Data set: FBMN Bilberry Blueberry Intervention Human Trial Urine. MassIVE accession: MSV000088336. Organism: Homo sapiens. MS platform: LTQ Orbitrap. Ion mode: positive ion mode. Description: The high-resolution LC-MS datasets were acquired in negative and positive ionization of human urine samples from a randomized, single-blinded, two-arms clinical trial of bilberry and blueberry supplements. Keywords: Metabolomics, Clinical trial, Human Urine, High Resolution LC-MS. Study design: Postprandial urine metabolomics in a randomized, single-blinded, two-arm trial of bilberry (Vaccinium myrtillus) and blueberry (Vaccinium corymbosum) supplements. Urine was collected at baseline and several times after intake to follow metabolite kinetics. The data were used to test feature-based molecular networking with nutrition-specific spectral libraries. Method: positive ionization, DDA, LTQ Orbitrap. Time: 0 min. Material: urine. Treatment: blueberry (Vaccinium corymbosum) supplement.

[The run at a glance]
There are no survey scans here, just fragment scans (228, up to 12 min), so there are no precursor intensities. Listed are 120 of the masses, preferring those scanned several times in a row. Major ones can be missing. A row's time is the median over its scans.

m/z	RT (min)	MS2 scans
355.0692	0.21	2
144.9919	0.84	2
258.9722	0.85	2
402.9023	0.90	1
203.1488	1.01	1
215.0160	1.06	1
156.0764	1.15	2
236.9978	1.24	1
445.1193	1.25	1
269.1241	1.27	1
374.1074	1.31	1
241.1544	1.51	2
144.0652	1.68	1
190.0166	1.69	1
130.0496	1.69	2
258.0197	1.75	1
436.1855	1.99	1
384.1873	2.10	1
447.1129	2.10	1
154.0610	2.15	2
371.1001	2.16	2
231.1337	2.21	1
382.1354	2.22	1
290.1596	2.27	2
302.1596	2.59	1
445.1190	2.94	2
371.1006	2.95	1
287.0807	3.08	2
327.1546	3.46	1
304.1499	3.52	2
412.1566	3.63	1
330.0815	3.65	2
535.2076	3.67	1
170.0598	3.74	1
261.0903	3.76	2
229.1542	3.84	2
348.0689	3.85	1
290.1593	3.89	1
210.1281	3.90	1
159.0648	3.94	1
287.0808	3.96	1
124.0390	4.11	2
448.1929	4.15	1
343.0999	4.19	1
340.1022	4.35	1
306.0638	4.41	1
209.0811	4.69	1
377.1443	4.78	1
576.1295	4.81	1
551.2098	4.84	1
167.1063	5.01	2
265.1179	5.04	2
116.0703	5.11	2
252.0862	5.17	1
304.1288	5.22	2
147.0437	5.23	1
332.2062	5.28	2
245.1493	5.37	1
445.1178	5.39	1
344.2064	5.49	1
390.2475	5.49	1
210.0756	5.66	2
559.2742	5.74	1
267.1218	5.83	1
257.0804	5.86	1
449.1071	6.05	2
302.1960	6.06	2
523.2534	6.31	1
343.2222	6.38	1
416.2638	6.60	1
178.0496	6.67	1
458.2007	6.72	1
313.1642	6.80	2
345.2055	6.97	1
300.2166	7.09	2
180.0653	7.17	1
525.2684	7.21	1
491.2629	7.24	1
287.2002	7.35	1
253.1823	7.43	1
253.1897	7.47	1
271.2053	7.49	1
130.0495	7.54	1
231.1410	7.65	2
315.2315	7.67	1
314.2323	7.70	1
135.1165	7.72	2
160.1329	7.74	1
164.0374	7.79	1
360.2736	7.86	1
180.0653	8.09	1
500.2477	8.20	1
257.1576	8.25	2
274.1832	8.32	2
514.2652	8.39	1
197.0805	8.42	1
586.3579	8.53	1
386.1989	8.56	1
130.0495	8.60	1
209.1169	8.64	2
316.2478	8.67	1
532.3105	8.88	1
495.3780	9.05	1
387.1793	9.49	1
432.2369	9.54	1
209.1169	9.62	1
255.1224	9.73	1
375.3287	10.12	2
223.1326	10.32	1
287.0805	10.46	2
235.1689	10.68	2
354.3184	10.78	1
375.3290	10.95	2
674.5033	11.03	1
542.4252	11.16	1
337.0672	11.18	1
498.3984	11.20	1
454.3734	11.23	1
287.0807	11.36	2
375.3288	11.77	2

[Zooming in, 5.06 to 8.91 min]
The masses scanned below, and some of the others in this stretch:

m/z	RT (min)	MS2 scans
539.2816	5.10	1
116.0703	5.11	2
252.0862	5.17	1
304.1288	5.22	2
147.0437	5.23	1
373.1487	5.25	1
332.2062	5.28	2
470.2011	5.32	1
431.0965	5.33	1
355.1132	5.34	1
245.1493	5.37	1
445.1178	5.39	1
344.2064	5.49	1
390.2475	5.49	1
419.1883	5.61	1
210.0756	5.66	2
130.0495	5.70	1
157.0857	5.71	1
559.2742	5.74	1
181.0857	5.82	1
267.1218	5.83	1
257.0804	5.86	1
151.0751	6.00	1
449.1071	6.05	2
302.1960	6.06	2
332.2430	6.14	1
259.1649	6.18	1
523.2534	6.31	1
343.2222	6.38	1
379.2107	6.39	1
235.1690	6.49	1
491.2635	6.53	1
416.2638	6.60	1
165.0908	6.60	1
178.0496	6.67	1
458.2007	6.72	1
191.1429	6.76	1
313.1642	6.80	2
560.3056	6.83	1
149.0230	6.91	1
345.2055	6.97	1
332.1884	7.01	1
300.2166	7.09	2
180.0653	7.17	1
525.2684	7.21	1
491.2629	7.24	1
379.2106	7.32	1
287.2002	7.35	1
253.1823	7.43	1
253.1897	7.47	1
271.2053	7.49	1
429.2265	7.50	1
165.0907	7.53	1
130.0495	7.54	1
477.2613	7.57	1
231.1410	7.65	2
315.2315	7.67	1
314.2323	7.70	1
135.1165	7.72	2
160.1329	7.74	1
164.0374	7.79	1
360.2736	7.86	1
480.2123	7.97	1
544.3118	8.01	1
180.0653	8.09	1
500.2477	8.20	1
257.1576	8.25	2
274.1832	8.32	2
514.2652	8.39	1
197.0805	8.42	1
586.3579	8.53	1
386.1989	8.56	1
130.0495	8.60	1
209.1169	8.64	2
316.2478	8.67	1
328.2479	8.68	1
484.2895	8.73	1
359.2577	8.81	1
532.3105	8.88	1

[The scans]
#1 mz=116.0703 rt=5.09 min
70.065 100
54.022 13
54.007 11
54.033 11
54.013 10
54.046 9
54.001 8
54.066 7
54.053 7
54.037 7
Ion C5H10NO2+, likely [M+H]+ of C5H9NO2; structure open. Class: Carboxylic acids and derivatives.
Candidates for C5H9NO2 [M+H]+, with the chance of each:
Proline, O=C(O)C1CCCN1: 20%
something else: 80%
Peaks:
70.065 = C4H8N+ (loss of CH2O2)
54.033 = C3H4N+ (loss of C2H6O2)

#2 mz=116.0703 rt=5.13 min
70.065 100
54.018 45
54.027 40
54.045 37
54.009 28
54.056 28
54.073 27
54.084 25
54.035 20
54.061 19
Tentatively Proline, O=C(O)C1CCCN1 or a related isomer (C5H9NO2, [M+H]+). Some main peaks are unassigned, so the spectrum may be mixed.

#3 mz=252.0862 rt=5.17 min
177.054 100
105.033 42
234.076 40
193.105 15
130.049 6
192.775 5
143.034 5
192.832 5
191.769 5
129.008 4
Ion C12H14NO5+, likely [M+H]+ of C12H13NO5; structure open. Class: Carboxylic acids and derivatives.
Candidates for C12H13NO5 [M+H]+, with the chance of each:
2-(phenylcarbonylamino)pentanedioic acid, O=C(O)CCC(NC(=O)c1ccccc1)C(=O)O: 31%
something else: 69%
Peaks:
234.076 = C12H12NO4+ (loss of H2O)
177.054 = C10H9O3+ (loss of C2H5NO2)
143.034 = C6H7O4+
130.049 = C5H8NO3+
105.033 = C7H5O+

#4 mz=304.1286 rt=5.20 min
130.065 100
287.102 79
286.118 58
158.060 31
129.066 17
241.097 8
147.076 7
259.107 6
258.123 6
Ion C15H18N3O4+, likely [M+H]+ of C15H17N3O4; structure open. Class: Carboxylic acids and derivatives.
Candidates for C15H17N3O4 [M+H]+, with the chance of each:
indol-3-ylacetylglutamine, NC(=O)CCC(NC(=O)Cc1c[nH]c2ccccc12)C(=O)O: 38%
NC(=O)CCC(NC(=O)Cc1cc2ccccc2[nH]1)C(=O)O: 4%
something else: 58%
Peaks:
287.102 = C15H15N2O4+ (loss of NH3)
286.118 = C15H16N3O3+ (loss of H2O)
259.107 = C14H15N2O3+ (loss of CH3NO)
258.123 = C14H16N3O2+ (loss of CH2O2)
241.097 = C14H13N2O2+ (loss of CH5NO2)
158.060 = C10H8NO+
147.076 = C5H11N2O3+
130.065 = C9H8N+
129.066 = C5H9N2O2+

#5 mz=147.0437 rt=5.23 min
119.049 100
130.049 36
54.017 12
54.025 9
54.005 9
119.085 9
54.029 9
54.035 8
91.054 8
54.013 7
Tentative composition C9H7O2+.
Peaks:
119.049 = C8H7O+ (loss of CO)
91.054 = C7H7+ (loss of C2O2)

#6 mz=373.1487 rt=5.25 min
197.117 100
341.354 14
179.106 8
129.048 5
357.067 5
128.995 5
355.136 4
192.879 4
Ion formula C17H25O9+; adduct and structure open.
Peaks:
197.117 = C11H17O3+
179.106 = C11H15O2+

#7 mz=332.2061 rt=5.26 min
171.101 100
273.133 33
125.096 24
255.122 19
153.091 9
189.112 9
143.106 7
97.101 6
Ion formula C16H30NO6+; adduct and structure open.
Peaks:
273.133 = C13H21O6+ (loss of C3H9N)
255.122 = C13H19O5+
189.112 = C9H17O4+
171.101 = C9H15O3+
153.091 = C9H13O2+
143.106 = C8H15O2+
125.096 = C8H13O+
97.101 = C7H13+

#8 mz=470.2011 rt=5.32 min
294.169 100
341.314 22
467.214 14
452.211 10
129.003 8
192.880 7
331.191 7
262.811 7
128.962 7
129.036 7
Tentative composition C22H32NO10+.
Peaks:
294.169 = C16H24NO4+

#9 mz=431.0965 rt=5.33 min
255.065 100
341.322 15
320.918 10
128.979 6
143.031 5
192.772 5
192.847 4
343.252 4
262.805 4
Tentative composition C21H19O10+.
Peaks:
255.065 = C15H11O4+

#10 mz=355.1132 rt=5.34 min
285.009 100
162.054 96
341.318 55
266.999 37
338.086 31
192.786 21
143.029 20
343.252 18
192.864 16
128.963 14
Tentative composition C15H19N2O8+. This scan alone may not settle the call. Some main peaks are unassigned, so the spectrum may be mixed.

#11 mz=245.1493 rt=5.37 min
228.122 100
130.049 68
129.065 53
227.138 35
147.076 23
Ion C11H21N2O4+, likely [M+H]+ of C11H20N2O4; structure open. Class: Carboxylic acids and derivatives.
Candidates for C11H20N2O4 [M+H]+, with the chance of each:
isocaproylglutamine, CC(C)CCC(=O)NC(CCC(N)=O)C(=O)O: 8%
hexanoylglutamine, CCCCCC(=O)NC(CCC(N)=O)C(=O)O: 7%
something else: 85%
Peaks:
228.122 = C11H18NO4+ (loss of NH3)
227.138 = C11H19N2O3+ (loss of H2O)
147.076 = C5H11N2O3+ (loss of C6H10O)
130.049 = C5H8NO3+
129.065 = C5H9N2O2+

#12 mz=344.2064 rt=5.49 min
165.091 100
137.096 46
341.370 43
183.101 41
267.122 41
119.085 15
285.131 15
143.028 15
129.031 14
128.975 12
Ion C17H30NO6+, likely [M+NH4]+ of C17H26O6; structure open.
Candidates for C17H26O6 [M+NH4]+, with the chance of each:
CC(=O)OC1C=C(CO)C(=O)C(OC(=O)CC(C)C)C1C(C)C: 18%
something else: 82%
Peaks:
267.122 = C14H19O5+
183.101 = C10H15O3+
165.091 = C10H13O2+
137.096 = C9H13O+
119.085 = C9H11+

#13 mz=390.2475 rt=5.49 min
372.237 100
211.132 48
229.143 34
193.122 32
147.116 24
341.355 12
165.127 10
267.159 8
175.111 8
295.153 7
Ion C19H36NO7+, likely [M+H]+ of C19H35NO7; structure open.
Peaks:
372.237 = C19H34NO6+ (loss of H2O)
295.153 = C16H23O5+
229.143 = C12H21O4+
211.132 = C12H19O3+
193.122 = C12H17O2+
175.111 = C12H15O+
165.127 = C11H17O+
147.116 = C11H15+

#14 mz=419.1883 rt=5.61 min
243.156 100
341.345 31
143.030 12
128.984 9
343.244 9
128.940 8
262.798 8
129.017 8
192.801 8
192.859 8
Ion C17H32NaO10+, likely [M+Na]+ of C17H32O10; structure open. This ion alone may not settle the call.
Peaks:
243.156 = C11H24NaO4+
129.017 = C5H5O4+

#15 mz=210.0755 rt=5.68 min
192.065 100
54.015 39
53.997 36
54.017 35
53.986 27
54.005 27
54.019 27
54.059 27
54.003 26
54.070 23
Ion C10H12NO4+, likely [M+H]+ of C10H11NO4; structure open. Some main peaks are unassigned, so the spectrum may be mixed.

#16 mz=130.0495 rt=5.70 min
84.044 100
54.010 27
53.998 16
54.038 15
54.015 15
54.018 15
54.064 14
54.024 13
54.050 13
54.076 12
Ion formula C5H8NO3+; adduct and structure open.
Candidates, with the chance of each:
Pyroglutamic acid, O=C1CCC(C(=O)O)N1 as [M+H]+: 11%
4-hydroxy-2,3-dihydro-1H-pyrrole-2-carboxylic acid, O=C(O)C1CC(O)=CN1 as [M+H]+: 8%
1-formylazetidine-2-carboxylic acid, O=CN1CCC1C(=O)O as [M+H]+: 7%
glutamic acid, NC(CCC(=O)O)C(=O)O as [M+H-H2O]+: 3%
something else: 71%
Peaks:
84.044 = C4H6NO+ (loss of CH2O2)
53.998 = C2NO+ (loss of C3H8O2)

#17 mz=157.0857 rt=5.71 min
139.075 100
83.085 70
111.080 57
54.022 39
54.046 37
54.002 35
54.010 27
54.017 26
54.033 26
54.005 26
Ion formula C8H13O3+; adduct and structure open. Some main peaks are unassigned, so the spectrum may be mixed.

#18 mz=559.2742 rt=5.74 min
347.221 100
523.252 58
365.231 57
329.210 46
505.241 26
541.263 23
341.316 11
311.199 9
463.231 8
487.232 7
Ion formula C27H43O12+; adduct and structure open. Class: Steroids and steroid derivatives.
Peaks:
541.263 = C27H41O11+ (loss of H2O)
523.252 = C27H39O10+ (loss of 2 H2O)
505.241 = C27H37O9+ (loss of 3 H2O)
487.232 = C27H35O8+
463.231 = C25H35O8+
365.231 = C21H33O5+
347.221 = C21H31O4+
329.210 = C21H29O3+

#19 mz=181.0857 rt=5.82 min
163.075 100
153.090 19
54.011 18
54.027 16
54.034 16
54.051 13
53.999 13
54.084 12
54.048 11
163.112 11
Ion C10H13O3+, likely [M+H]+ of C10H12O3; structure open.
Peaks:
163.075 = C10H11O2+ (loss of H2O)
153.090 = C9H13O2+ (loss of CO)

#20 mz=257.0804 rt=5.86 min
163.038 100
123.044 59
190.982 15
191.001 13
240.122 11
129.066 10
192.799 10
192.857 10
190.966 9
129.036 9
[M+H]+ of C15H12O4; best candidate, uncertain: Dihydrodaidzein, O=C1c2ccc(O)cc2OCC1c1ccc(O)cc1.
Candidates for C15H12O4 [M+H]+, with the chance of each:
Dihydrodaidzein, O=C1c2ccc(O)cc2OCC1c1ccc(O)cc1: 57%
something else: 43%
Peaks:
163.038 = C9H7O3+ (loss of C6H6O)
123.044 = C7H7O2+

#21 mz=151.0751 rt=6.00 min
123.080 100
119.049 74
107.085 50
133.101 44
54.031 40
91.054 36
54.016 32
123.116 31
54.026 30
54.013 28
Ion formula C9H11O2+; adduct and structure open. Some main peaks are unassigned, so the spectrum may be mixed.

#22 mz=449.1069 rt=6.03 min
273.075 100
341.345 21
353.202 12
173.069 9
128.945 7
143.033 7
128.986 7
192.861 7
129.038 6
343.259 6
Tentative composition C21H21O11+.
Peaks:
273.075 = C15H13O5+
143.033 = C6H7O4+

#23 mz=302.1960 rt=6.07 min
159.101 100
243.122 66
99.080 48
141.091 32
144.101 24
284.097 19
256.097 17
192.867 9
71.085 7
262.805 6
A weak lead: CAR 8:1;O, C15H27NO5, [M+H]+.
Peaks:
243.122 = C12H19O5+ (loss of C3H9N)
159.101 = C8H15O3+
144.101 = C7H14NO2+
141.091 = C8H13O2+
99.080 = C6H11O+
71.085 = C5H11+

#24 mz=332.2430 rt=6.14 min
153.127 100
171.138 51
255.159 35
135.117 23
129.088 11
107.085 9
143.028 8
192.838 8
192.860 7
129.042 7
Ion formula C17H34NO5+; adduct and structure open. This scan alone may not settle the call.
Peaks:
255.159 = C14H23O4+
171.138 = C10H19O2+
153.127 = C10H17O+
135.117 = C10H15+
107.085 = C8H11+

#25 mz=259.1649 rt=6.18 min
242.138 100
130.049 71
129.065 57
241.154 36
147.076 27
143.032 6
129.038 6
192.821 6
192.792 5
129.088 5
Likely Gln-C7:0, CCCCCCC(=O)NC(CCC(N)=O)C(=O)O or a close isomer (C12H22N2O4, [M+H]+).
Candidates for C12H22N2O4 [M+H]+, with the chance of each:
Gln-C7:0, CCCCCCC(=O)NC(CCC(N)=O)C(=O)O: 49%
something else: 51%
Peaks:
242.138 = C12H20NO4+ (loss of NH3)
241.154 = C12H21N2O3+ (loss of H2O)
147.076 = C5H11N2O3+
130.049 = C5H8NO3+
129.065 = C5H9N2O2+

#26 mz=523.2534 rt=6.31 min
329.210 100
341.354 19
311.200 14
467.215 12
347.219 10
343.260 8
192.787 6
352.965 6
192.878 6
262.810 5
Tentative composition C27H39O10+.
Peaks:
329.210 = C21H29O3+
311.200 = C21H27O2+

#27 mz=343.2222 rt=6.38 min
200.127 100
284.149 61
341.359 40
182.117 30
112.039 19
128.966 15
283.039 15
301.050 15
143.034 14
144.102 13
Ion formula C17H31N2O5+; adduct and structure open. Class: Fatty Acyls.
Peaks:
284.149 = C14H22NO5+ (loss of C3H9N)
200.127 = C10H18NO3+
182.117 = C10H16NO2+
144.102 = C7H14NO2+
143.034 = C6H7O4+
112.039 = C5H6NO2+

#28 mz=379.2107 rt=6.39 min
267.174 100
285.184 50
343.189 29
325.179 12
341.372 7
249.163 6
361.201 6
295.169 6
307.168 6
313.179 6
Ion C21H31O6+, likely [M+H]+ of C21H30O6; structure open. Class: Steroids and steroid derivatives.
Candidates for C21H30O6 [M+H]+, with the chance of each:
6-beta-Hydroxycortisol, CC12CCC(=O)C=C1C(O)CC1C2C(O)CC2(C)C1CCC2(O)C(=O)CO: 24%
18-hydroxycortisol, CC12CCC(=O)C=C1CCC1C2C(O)CC2(CO)C1CCC2(O)C(=O)CO: 17%
CC12C=CC(=O)CC1(O)CCC1C2C(O)CC2(C)C1CCC2(O)C(=O)CO: 8%
CC12CCC(=O)C=C1CC(O)C1C2C(O)CC2(C)C1CCC2(O)C(=O)CO: 7%
CC12CCC(=O)C=C1CCC1C2C(O)CC2(C)C1CCC2(O)C(=O)C(O)O: 5%
something else: 39%
Peaks:
361.201 = C21H29O5+ (loss of H2O)
343.189 = C21H27O4+ (loss of 2 H2O)
325.179 = C21H25O3+ (loss of 3 H2O)
313.179 = C20H25O3+
307.168 = C21H23O2+
295.169 = C20H23O2+
285.184 = C19H25O2+ (loss of C2H6O4)
267.174 = C19H23O+
249.163 = C19H21+

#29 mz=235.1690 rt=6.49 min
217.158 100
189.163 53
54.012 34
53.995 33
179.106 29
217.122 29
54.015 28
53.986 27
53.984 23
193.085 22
Ion formula C15H23O2+; adduct and structure open. Some main peaks are unassigned, so the spectrum may be mixed.

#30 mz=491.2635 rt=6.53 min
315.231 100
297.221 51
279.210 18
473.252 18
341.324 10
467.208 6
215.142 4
Ion formula C27H39O8+; adduct and structure open.
Peaks:
473.252 = C27H37O7+ (loss of H2O)
315.231 = C21H31O2+
297.221 = C21H29O+
279.210 = C21H27+
215.142 = C15H19O+

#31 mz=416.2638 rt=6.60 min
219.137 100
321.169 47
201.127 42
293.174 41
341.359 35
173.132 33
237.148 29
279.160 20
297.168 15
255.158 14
Ion formula C21H38NO7+; adduct and structure open.
Peaks:
321.169 = C18H25O5+
297.168 = C16H25O5+
255.158 = C14H23O4+
237.148 = C14H21O3+
219.137 = C14H19O2+
201.127 = C14H17O+
173.132 = C13H17+

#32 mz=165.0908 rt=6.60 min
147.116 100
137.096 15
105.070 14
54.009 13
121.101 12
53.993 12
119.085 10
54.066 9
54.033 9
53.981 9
Ion C10H13O2+, likely [M+H]+ of C10H12O2; structure open. Some main peaks are unassigned, so the spectrum may be mixed.

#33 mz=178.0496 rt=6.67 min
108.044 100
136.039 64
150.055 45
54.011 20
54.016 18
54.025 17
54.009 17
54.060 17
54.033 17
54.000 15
Ion C9H8NO3+, likely [M+H]+ of C9H7NO3; structure open.
Candidates, with the chance of each:
N-Acetyl Mesalazine, CC(=O)Nc1ccc(O)c(C(=O)O)c1 as [M+H-H2O]+: 9%
4-(furan-3-ylmethylidene)-2-methyl-1,3-oxazol-5-one, CC1=NC(=Cc2ccoc2)C(=O)O1 as [M+H]+: 5%
4-acetamidosalicylic acid, CC(=O)Nc1ccc(C(=O)O)c(O)c1 as [M+H-H2O]+: 4%
something else: 82%
Peaks:
150.055 = C8H8NO2+ (loss of CO)
136.039 = C7H6NO2+ (loss of C2H2O)
108.044 = C6H6NO+ (loss of C3H2O2)
54.033 = C3H4N+

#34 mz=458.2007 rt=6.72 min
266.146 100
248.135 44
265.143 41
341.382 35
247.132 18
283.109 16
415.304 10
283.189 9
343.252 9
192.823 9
Tentative composition C21H32NO10+. This scan alone may not settle the call.

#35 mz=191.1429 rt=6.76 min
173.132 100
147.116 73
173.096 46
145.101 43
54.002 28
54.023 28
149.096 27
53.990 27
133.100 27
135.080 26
Ion formula C13H19O+; adduct and structure open. Some main peaks are unassigned, so the spectrum may be mixed.

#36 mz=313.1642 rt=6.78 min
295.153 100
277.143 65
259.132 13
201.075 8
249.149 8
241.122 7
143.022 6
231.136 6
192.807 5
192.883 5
Ion C16H25O6+, likely [M+H]+ of C16H24O6; structure open.
Peaks:
295.153 = C16H23O5+ (loss of H2O)
277.143 = C16H21O4+ (loss of 2 H2O)
259.132 = C16H19O3+ (loss of 3 H2O)
241.122 = C16H17O2+
201.075 = C9H13O5+

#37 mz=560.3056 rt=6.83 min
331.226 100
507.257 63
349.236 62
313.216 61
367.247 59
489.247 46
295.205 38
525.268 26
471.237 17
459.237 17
Ion C27H46NO11+, likely [M+NH4]+ of C27H42O11; structure open. Class: Steroids and steroid derivatives.
Candidates for C27H42O11 [M+NH4]+, with the chance of each:
Cortolone-3-glucuronide, CC12CC(OC3OC(C(=O)O)C(O)C(O)C3O)CCC1CCC1C2C(=O)CC2(C)C1CCC2(O)C(O)CO: 27%
CC12CCC(O)CC1CCC1C2C(O)CC2(C)C1CCC2(O)C(=O)COC1OC(C(=O)O)C(O)C(O)C1O: 12%
CC12CCC(OC3OC(C(=O)O)C(O)C(O)C3O)CC1CCC1C2C(=O)CC2(C)C1CCC2(O)C(O)CO: 10%
CC12CC(=O)C(OC3OC(C(=O)O)C(O)C(O)C3O)CC1CCC1C2C(O)CC2(C)C1CCC2(O)CCO: 3%
something else: 48%
Peaks:
525.268 = C27H41O10+ (loss of H2O + NH3)
507.257 = C27H39O9+ (loss of 2 H2O + NH3)
489.247 = C27H37O8+
471.237 = C27H35O7+
459.237 = C26H35O7+
367.247 = C21H35O5+
349.236 = C21H33O4+
331.226 = C21H31O3+
295.205 = C21H27O+

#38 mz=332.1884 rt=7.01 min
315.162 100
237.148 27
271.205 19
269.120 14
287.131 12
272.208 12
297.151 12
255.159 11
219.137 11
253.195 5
Ion C16H30NO4S+, likely [M+NH4]+ of C16H26O4S; structure open.
Peaks:
315.162 = C16H27O4S+ (loss of NH3)
297.151 = C16H25O3S+ (loss of H2O + NH3)
287.131 = C14H23O4S+ (loss of C2H7N)
269.120 = C14H21O3S+
255.159 = C14H23O4+ (loss of C2H7NS)
237.148 = C14H21O3+
219.137 = C14H19O2+

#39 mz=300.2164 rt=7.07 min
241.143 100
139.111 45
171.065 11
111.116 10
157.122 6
Ion formula C16H30NO4+; adduct and structure open. Class: Fatty Acyls.
Peaks:
241.143 = C13H21O4+ (loss of C3H9N)
171.065 = C8H11O4+
157.122 = C9H17O2+
139.111 = C9H15O+
111.116 = C8H15+

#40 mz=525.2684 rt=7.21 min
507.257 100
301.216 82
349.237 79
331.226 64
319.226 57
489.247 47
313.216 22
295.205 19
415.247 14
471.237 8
Ion formula C27H41O10+; adduct and structure open. Class: Steroids and steroid derivatives.
Peaks:
507.257 = C27H39O9+ (loss of H2O)
489.247 = C27H37O8+ (loss of 2 H2O)
471.237 = C27H35O7+ (loss of 3 H2O)
415.247 = C25H35O5+
349.237 = C21H33O4+
331.226 = C21H31O3+
319.226 = C20H31O3+
313.216 = C21H29O2+
301.216 = C20H29O2+
295.205 = C21H27O+

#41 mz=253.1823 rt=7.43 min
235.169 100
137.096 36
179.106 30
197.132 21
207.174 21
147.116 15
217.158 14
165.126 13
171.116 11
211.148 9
No confident formula. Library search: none.

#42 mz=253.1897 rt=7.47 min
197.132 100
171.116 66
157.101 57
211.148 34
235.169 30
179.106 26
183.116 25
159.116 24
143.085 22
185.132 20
No confident formula. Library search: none.

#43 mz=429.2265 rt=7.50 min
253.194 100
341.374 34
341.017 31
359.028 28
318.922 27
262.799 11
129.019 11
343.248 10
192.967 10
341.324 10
Tentative composition C25H33O6+. Some main peaks are unassigned, so the spectrum may be mixed.

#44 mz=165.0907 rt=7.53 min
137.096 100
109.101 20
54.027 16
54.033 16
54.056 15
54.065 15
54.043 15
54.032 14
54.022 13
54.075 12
Ion formula C10H13O2+; adduct and structure open. Some main peaks are unassigned, so the spectrum may be mixed.

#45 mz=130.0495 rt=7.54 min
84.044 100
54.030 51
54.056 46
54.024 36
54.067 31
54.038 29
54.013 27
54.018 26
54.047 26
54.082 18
Ion formula C5H8NO3+; adduct and structure open. This scan alone may not settle the call.

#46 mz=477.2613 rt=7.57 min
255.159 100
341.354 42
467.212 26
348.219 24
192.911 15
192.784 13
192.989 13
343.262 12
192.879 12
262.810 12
Precursor loses C5H7NO3 to 348.219. No confident formula. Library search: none.

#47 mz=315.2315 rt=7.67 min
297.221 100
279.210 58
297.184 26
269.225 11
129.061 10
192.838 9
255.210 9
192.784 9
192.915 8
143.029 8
Ion formula C21H31O2+; adduct and structure open.
Peaks:
297.221 = C21H29O+ (loss of H2O)
279.210 = C21H27+ (loss of 2 H2O)
269.225 = C20H29+ (loss of CH2O2)
255.210 = C19H27+ (loss of C2H4O2)

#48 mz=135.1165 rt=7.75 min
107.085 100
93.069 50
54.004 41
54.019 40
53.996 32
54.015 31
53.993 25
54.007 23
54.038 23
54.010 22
Ion formula C10H15+; adduct and structure open. May be an in-source fragment. Some main peaks are unassigned, so the spectrum may be mixed.

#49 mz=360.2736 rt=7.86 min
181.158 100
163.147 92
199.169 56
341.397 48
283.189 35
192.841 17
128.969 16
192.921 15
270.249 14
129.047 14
Ion C19H38NO5+, likely [M+H]+ of C19H37NO5; structure open.
Peaks:
283.189 = C16H27O4+
199.169 = C12H23O2+
181.158 = C12H21O+
163.147 = C12H19+

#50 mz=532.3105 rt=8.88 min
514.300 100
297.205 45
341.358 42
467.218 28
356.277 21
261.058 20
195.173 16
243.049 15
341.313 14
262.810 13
Tentative composition C26H46NO10+.

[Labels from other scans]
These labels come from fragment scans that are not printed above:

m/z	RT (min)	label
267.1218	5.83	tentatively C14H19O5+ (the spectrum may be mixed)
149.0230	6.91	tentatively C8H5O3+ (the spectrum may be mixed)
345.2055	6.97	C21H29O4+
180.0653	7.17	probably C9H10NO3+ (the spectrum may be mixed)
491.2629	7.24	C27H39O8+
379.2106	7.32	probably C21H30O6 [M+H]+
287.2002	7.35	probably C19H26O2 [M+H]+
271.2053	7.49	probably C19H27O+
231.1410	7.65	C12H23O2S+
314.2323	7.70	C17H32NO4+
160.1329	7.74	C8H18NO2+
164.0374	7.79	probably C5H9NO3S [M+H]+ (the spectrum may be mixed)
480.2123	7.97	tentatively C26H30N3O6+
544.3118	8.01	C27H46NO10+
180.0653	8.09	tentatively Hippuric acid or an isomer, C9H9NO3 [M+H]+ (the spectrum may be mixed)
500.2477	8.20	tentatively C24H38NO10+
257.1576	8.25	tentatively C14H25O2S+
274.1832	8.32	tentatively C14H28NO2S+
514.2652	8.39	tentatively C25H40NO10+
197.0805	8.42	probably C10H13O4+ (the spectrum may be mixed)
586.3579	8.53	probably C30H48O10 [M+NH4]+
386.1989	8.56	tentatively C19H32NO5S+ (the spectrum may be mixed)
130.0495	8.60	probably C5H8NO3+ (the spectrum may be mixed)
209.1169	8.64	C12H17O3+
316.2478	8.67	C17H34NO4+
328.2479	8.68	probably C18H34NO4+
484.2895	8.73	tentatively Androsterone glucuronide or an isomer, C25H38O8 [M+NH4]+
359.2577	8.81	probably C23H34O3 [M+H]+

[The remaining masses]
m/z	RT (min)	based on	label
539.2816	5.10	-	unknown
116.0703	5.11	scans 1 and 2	tentatively Proline or an isomer, C5H9NO2 [M+H]+ (the spectrum may be mixed)
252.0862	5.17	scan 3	probably C12H13NO5 [M+H]+
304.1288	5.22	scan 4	probably C15H17N3O4 [M+H]+
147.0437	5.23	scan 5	tentatively C9H7O2+
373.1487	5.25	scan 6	C17H25O9+
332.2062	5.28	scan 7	C16H30NO6+
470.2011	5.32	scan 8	tentatively C22H32NO10+
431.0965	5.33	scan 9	tentatively C21H19O10+
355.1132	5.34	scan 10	tentatively C15H19N2O8+ (the spectrum may be mixed)
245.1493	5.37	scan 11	probably C11H20N2O4 [M+H]+
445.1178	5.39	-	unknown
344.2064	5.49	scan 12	probably C17H26O6 [M+NH4]+
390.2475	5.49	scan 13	probably C19H35NO7 [M+H]+
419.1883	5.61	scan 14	probably C17H32O10 [M+Na]+
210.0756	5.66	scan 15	probably C10H11NO4 [M+H]+ (the spectrum may be mixed)
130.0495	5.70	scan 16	C5H8NO3+
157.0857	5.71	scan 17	probably C8H13O3+ (the spectrum may be mixed)
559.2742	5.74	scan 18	C27H43O12+
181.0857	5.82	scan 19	probably C10H12O3 [M+H]+
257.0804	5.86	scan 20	tentatively Dihydrodaidzein, C15H12O4 [M+H]+
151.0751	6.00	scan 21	probably C9H11O2+ (the spectrum may be mixed)
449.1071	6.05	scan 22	tentatively C21H21O11+
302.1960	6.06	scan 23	tentatively CAR 8:1;O, C15H27NO5 [M+H]+
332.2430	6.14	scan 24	probably C17H34NO5+
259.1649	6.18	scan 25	likely Gln-C7:0 or an isomer, C12H22N2O4 [M+H]+
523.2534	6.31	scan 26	tentatively C27H39O10+
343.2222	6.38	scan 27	C17H31N2O5+
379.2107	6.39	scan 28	probably C21H30O6 [M+H]+
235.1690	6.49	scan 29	probably C15H23O2+ (the spectrum may be mixed)
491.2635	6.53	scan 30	C27H39O8+
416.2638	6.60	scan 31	C21H38NO7+
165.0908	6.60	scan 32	probably C10H12O2 [M+H]+ (the spectrum may be mixed)
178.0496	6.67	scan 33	probably C9H7NO3 [M+H]+
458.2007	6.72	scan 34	tentatively C21H32NO10+
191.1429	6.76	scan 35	probably C13H19O+ (the spectrum may be mixed)
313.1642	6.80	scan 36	probably C16H24O6 [M+H]+
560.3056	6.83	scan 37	probably C27H42O11 [M+NH4]+
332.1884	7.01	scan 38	probably C16H26O4S [M+NH4]+
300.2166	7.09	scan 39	C16H30NO4+
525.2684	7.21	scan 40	C27H41O10+
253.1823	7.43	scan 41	unknown
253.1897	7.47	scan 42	unknown
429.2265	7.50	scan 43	tentatively C25H33O6+ (the spectrum may be mixed)
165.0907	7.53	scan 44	probably C10H13O2+ (the spectrum may be mixed)
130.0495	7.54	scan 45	probably C5H8NO3+
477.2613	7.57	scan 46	unknown
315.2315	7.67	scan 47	C21H31O2+
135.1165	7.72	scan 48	probably C10H15+ (the spectrum may be mixed)
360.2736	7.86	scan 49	probably C19H37NO5 [M+H]+
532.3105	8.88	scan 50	tentatively C26H46NO10+